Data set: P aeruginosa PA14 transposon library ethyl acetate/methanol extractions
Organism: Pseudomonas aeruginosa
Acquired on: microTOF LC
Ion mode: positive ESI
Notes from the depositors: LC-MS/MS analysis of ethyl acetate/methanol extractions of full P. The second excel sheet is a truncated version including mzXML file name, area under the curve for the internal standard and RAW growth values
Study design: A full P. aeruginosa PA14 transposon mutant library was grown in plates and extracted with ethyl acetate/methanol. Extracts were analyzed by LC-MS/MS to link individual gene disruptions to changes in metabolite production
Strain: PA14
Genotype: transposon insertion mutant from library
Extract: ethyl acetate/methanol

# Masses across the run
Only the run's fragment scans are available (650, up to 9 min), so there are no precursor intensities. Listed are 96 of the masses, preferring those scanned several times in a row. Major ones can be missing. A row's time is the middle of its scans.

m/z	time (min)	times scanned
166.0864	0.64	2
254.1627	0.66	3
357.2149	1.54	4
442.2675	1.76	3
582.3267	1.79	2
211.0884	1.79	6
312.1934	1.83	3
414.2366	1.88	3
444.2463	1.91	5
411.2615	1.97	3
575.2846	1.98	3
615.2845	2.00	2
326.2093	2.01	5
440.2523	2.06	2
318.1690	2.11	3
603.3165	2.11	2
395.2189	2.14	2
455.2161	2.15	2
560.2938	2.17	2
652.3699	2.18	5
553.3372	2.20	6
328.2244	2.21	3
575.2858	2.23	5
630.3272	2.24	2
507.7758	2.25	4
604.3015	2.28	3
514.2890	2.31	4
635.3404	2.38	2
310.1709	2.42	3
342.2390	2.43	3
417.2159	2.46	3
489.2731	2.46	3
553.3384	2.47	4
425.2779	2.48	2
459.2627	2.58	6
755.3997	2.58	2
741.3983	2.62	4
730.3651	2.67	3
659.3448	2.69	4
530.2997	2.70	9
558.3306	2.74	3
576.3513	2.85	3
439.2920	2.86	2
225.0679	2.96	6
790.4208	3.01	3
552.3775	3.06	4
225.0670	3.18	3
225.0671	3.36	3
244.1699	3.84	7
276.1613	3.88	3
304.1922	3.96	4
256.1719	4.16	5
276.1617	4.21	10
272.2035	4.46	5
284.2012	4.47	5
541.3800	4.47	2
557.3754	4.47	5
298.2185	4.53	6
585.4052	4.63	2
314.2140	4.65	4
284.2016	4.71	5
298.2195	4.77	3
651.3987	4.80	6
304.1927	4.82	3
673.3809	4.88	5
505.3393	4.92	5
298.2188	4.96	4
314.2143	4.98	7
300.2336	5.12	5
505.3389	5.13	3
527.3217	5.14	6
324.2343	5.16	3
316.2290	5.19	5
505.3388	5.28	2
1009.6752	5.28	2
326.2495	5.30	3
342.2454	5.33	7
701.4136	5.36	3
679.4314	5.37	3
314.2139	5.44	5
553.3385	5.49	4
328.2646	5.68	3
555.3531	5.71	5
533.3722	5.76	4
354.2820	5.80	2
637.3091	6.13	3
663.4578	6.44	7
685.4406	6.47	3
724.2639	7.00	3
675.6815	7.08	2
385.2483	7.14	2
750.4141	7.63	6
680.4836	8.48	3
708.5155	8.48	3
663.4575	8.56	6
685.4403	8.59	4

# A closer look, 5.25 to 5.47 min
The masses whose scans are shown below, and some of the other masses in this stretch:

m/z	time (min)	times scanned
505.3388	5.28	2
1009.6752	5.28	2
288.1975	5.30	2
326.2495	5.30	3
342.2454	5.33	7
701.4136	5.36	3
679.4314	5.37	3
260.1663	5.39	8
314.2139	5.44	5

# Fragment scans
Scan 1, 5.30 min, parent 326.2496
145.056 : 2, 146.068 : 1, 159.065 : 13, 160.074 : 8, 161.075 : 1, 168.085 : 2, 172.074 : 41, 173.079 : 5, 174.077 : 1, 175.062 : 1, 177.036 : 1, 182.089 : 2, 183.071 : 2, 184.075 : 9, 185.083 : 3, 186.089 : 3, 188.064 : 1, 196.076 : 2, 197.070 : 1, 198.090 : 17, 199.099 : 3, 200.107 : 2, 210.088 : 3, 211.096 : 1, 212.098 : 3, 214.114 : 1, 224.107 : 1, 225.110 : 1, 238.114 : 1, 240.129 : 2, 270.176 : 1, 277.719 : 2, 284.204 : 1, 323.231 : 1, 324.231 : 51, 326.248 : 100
Ion C22H32NO+, likely [M+H]+ of C22H31NO; structure open. Class: Quinolines and derivatives.
Peaks:
- 326.248 precursor
- 200.107 C13H14NO+
- 198.090 C13H12NO+
- 184.075 C12H10NO+
- 172.074 C11H10NO+
- 160.074 C10H10NO+

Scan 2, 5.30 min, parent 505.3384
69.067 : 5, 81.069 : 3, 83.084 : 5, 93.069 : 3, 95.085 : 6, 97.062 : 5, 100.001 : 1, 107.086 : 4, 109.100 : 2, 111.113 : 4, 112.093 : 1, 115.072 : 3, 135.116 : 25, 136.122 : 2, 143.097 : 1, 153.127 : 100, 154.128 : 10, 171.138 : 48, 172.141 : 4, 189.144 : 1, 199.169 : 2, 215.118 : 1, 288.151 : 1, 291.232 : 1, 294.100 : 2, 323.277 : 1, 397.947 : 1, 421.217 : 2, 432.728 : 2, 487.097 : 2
[M+H]+ of C26H48O9; probably Rha-C10-C10, CCCCCCCC(CC(=O)O)OC(=O)CC(CCCCCCC)OC1OC(C)C(O)C(O)C1O or a near isomer.
Peaks:
- 171.138 C10H19O2+
- 153.127 C10H17O+
- 135.116 C10H15+
- 95.085 C7H11+
- 83.084 C6H11+

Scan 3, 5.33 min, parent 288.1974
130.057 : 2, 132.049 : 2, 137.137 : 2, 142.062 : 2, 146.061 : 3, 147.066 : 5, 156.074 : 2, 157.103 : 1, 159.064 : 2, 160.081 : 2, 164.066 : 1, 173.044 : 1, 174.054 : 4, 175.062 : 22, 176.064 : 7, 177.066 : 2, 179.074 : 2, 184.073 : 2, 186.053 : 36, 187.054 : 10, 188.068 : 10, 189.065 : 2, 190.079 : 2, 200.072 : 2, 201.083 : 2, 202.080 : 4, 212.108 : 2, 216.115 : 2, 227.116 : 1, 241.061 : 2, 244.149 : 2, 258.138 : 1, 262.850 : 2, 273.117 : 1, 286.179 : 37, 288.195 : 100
Likely calcium adduct ion: CaC17H30N+.

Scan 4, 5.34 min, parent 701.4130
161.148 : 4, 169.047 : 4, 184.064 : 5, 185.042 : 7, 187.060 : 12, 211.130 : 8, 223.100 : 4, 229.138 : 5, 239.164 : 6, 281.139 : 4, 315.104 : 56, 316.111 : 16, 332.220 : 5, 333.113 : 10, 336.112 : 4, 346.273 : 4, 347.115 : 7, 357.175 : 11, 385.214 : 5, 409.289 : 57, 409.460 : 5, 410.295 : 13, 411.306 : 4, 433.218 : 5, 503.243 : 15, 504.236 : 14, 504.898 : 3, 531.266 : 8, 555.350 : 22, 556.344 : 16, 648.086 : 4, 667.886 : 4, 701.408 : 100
Ion C34H62NaO13+, likely [M+Na]+ of C34H62O13; structure open.
Peaks:
- 701.408 precursor
- 555.350 C28H52NaO9+
- 409.289 C22H42NaO5+
- 357.175 C14H29O10+
- 169.047 C6H10NaO4+

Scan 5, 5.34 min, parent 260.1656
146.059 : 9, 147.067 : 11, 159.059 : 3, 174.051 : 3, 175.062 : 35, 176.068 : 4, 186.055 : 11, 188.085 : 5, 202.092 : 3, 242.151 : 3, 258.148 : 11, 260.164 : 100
Ion C16H22NO2+, likely [M+H]+ of C16H21NO2; structure open.
Possible structures for C16H21NO2 [M+H]+ (probability):
- 2-heptyl-3-hydroxy-4(1H)-Quinolone, CCCCCCCc1nc2ccccc2c(O)c1O: 0.38
- none of these: 0.62
Peaks:
- 260.164 precursor
- 146.059 C9H8NO+

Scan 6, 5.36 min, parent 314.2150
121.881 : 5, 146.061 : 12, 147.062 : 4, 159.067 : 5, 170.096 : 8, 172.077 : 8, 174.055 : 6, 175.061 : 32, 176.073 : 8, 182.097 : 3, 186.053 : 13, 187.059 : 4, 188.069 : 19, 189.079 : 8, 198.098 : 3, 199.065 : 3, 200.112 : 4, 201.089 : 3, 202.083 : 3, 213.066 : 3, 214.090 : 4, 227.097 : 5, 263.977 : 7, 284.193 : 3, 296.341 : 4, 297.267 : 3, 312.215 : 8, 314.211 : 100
Best ion formula, uncertain: C20H28NO2+. A better scan would help confirm this.
Possible structures for C20H27NO2 [M+H]+ (probability):
- 1-hydroxy-2-[(Z)-undec-4-enyl]quinolin-4-one, CCCCCCC=CCCCc1cc(=O)c2ccccc2n1O: 0.14
- 1-methoxy-3-methyl-2-[(E)-non-2-enyl]quinolin-4-one, CCCCCCC=CCc1c(C)c(=O)c2ccccc2n1OC: 0.03
- none of these: 0.83
Peaks:
- 314.211 precursor
- 201.089 C13H13O2+
- 188.069 C11H10NO2+
- 186.053 C11H8NO2+
- 182.097 C13H12N+
- 174.055 C10H8NO2+
- 172.077 C11H10NO+
- 170.096 C12H12N+
- 146.061 C9H8NO+

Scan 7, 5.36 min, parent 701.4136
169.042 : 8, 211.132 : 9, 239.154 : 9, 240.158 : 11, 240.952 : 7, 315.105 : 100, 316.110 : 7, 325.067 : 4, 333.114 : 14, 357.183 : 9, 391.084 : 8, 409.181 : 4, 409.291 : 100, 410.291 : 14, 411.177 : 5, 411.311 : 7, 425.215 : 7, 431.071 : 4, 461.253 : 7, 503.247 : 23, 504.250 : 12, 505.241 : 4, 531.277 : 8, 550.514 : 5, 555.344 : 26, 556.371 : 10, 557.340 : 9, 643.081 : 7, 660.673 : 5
Tentatively CCCCCCCCCC(CC(=O)O)OC(=O)CC(CCCCCCC)OC1OC(C)C(O)C(O)C1OC1OC(C)C(O)C(O)C1O or a related isomer (C34H62O13, [M+Na]+).
Possible structures for C34H62O13 [M+Na]+ (probability):
- CCCCCCCCCC(CC(=O)O)OC(=O)CC(CCCCCCC)OC1OC(C)C(O)C(O)C1OC1OC(C)C(O)C(O)C1O: 0.38
- none of these: 0.62
Peaks:
- 555.344 C26H51O12+
- 425.215 C20H34NaO8+
- 409.181 C19H30NaO8+
- 391.084 C13H20NaO12+

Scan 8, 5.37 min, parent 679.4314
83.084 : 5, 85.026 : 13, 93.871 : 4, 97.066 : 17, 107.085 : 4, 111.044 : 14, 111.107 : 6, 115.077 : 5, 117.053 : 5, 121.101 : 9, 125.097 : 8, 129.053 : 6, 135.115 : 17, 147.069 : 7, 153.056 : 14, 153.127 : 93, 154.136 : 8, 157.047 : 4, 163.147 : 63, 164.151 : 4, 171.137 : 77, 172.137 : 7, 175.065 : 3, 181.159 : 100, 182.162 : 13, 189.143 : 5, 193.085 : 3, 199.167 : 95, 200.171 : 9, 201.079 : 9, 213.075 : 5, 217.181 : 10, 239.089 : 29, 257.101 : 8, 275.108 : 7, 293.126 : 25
Appears at about the same time as scan 7, and the two masses fit one molecule, C34H62O13, as [M+Na]+ there and [M+H]+ here. Without that clue: Tentatively CCCCCCCCCC(CC(=O)OC(CCCCCCC)CC(=O)O)OC1OC(C)C(O)C(O)C1OC1OC(C)C(O)C(O)C1O or a related isomer (C34H62O13, [M+H]+). Class: Fatty Acyls.
Possible structures for C34H62O13 [M+H]+ (probability):
- CCCCCCCCCC(CC(=O)OC(CCCCCCC)CC(=O)O)OC1OC(C)C(O)C(O)C1OC1OC(C)C(O)C(O)C1O: 0.18
- CCCCCCCCCC(CC(=O)O)OC(=O)CC(CCCCCCC)OC1OC(C)C(O)C(O)C1OC1OC(C)C(O)C(O)C1O: 0.14
- none of these: 0.68
Peaks:
- 293.126 C12H21O8+
- 275.108 C19H15O2+
- 257.101 C12H17O6+
- 239.089 C12H15O5+
- 217.181 C12H25O3+
- 213.075 C10H13O5+
- 199.167 C12H23O2+
- 181.159 C12H21O+
- 171.137 C10H19O2+
- 163.147 C12H19+
- 153.127 C10H17O+
- 153.056 C8H9O3+
- 135.115 C10H15+
- 129.053 C6H9O3+
- 125.097 C8H13O+
- 121.101 C9H13+
- 117.053 C5H9O3+
- 111.044 C6H7O2+
- 97.066 C6H9O+
- 83.084 C6H11+

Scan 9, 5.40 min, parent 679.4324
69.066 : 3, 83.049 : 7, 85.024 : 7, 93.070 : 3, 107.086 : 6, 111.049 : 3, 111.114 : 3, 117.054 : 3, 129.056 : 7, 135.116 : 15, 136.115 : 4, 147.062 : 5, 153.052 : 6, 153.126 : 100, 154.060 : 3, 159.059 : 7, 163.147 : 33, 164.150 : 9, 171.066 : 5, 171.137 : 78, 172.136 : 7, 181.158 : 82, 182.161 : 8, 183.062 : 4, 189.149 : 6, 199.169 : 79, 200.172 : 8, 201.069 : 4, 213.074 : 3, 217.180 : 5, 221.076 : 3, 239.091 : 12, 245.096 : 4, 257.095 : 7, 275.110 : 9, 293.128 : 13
Comes out with scan 7, and the two masses fit one molecule, C34H62O13, as [M+Na]+ there and [M+H]+ here. Going by this scan only: Tentatively CCCCCCCCCC(CC(=O)OC(CCCCCCC)CC(=O)O)OC1OC(C)C(O)C(O)C1OC1OC(C)C(O)C(O)C1O or a related isomer (C34H62O13, [M+H]+). Class: Fatty Acyls.
Possible structures for C34H62O13 [M+H]+ (probability):
- CCCCCCCCCC(CC(=O)OC(CCCCCCC)CC(=O)O)OC1OC(C)C(O)C(O)C1OC1OC(C)C(O)C(O)C1O: 0.18
- CCCCCCCCCC(CC(=O)O)OC(=O)CC(CCCCCCC)OC1OC(C)C(O)C(O)C1OC1OC(C)C(O)C(O)C1O: 0.14
- none of these: 0.68
Peaks:
- 257.095 C19H13O+
- 239.091 C12H15O5+
- 217.180 C12H25O3+
- 201.069 C16H9+
- 199.169 C12H23O2+
- 189.149 C10H21O3+
- 181.158 C12H21O+
- 171.137 C10H19O2+
- 171.066 C8H11O4+
- 163.147 C12H19+
- 153.126 C10H17O+
- 135.116 C10H15+
- 129.056 C6H9O3+
- 107.086 C8H11+
- 83.049 C5H7O+

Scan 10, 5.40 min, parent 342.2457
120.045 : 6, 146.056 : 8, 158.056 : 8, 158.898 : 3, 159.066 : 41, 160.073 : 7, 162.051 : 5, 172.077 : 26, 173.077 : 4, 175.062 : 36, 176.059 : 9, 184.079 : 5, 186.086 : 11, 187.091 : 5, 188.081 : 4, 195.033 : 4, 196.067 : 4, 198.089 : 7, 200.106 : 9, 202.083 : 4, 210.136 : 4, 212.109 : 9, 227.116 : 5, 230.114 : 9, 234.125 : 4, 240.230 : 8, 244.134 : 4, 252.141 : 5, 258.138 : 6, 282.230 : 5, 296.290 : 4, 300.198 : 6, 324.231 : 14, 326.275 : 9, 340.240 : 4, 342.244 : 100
Best ion formula, uncertain: C22H32NO2+.
Peaks:
- 324.231 C22H30NO+
- 300.198 C19H26NO2+
- 244.134 C15H18NO2+
- 212.109 C14H14NO+
- 200.106 C13H14NO+
- 198.089 C13H12NO+
- 172.077 C11H10NO+
- 120.045 C7H6NO+

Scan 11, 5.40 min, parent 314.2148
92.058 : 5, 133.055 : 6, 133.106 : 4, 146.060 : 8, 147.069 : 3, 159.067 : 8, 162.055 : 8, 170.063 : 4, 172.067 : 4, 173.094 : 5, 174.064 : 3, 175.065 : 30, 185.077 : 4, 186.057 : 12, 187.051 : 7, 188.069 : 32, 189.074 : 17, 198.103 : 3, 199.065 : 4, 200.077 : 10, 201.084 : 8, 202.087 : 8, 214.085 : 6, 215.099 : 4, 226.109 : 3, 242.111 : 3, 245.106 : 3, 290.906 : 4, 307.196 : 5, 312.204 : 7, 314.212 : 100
Best ion formula, uncertain: C20H28NO2+. A better scan would help confirm this.

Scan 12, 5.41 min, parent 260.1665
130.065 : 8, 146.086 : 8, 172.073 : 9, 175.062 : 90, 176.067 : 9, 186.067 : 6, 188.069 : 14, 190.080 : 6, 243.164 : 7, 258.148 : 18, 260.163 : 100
Ion C16H22NO2+, likely [M+H]+ of C16H21NO2; structure open.
Possible structures for C16H21NO2 [M+H]+ (probability):
- 2-heptyl-3-hydroxy-4(1H)-Quinolone, CCCCCCCc1nc2ccccc2c(O)c1O: 0.24
- none of these: 0.76
Peaks:
- 260.163 precursor
- 188.069 C11H10NO2+
- 130.065 C9H8N+

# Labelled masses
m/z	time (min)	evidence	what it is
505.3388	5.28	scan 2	likely Rha-C10-C10 or an isomer, C26H48O9 [M+H]+
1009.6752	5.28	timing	probably [2M+H]+ of the molecule that gives 505.3388 (likely Rha-C10-C10 or an isomer)
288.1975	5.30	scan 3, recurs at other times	probably a calcium adduct ion (perhaps background, or a peak's tail)
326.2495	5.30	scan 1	probably C22H31NO [M+H]+
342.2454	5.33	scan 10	tentatively C22H32NO2+
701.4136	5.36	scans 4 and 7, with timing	tentatively CCCCCCCCCC(CC(=O)O)OC(=O)CC(CCCCCCC)OC1OC(C)C(O)C(O)C1OC1OC(C)C(O)C(O)C1O or an isomer, C34H62O13 [M+Na]+, though it may just be [M+Na]+ of the molecule that gives 679.4314 (C34H62O13)
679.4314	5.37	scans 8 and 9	tentatively CCCCCCCCCC(CC(=O)OC(CCCCCCC)CC(=O)O)OC1OC(C)C(O)C(O)C1OC1OC(C)C(O)C(O)C1O or an isomer, C34H62O13 [M+H]+
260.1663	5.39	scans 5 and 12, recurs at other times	probably C16H21NO2 [M+H]+ (perhaps background, or a peak's tail)
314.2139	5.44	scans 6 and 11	tentatively C20H28NO2+

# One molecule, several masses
- At 5.28 min, 2 masses probably come from one molecule, likely Rha-C10-C10 or an isomer (C26H48O9): 505.3388 [M+H]+ and 1009.6752 [2M+H]+.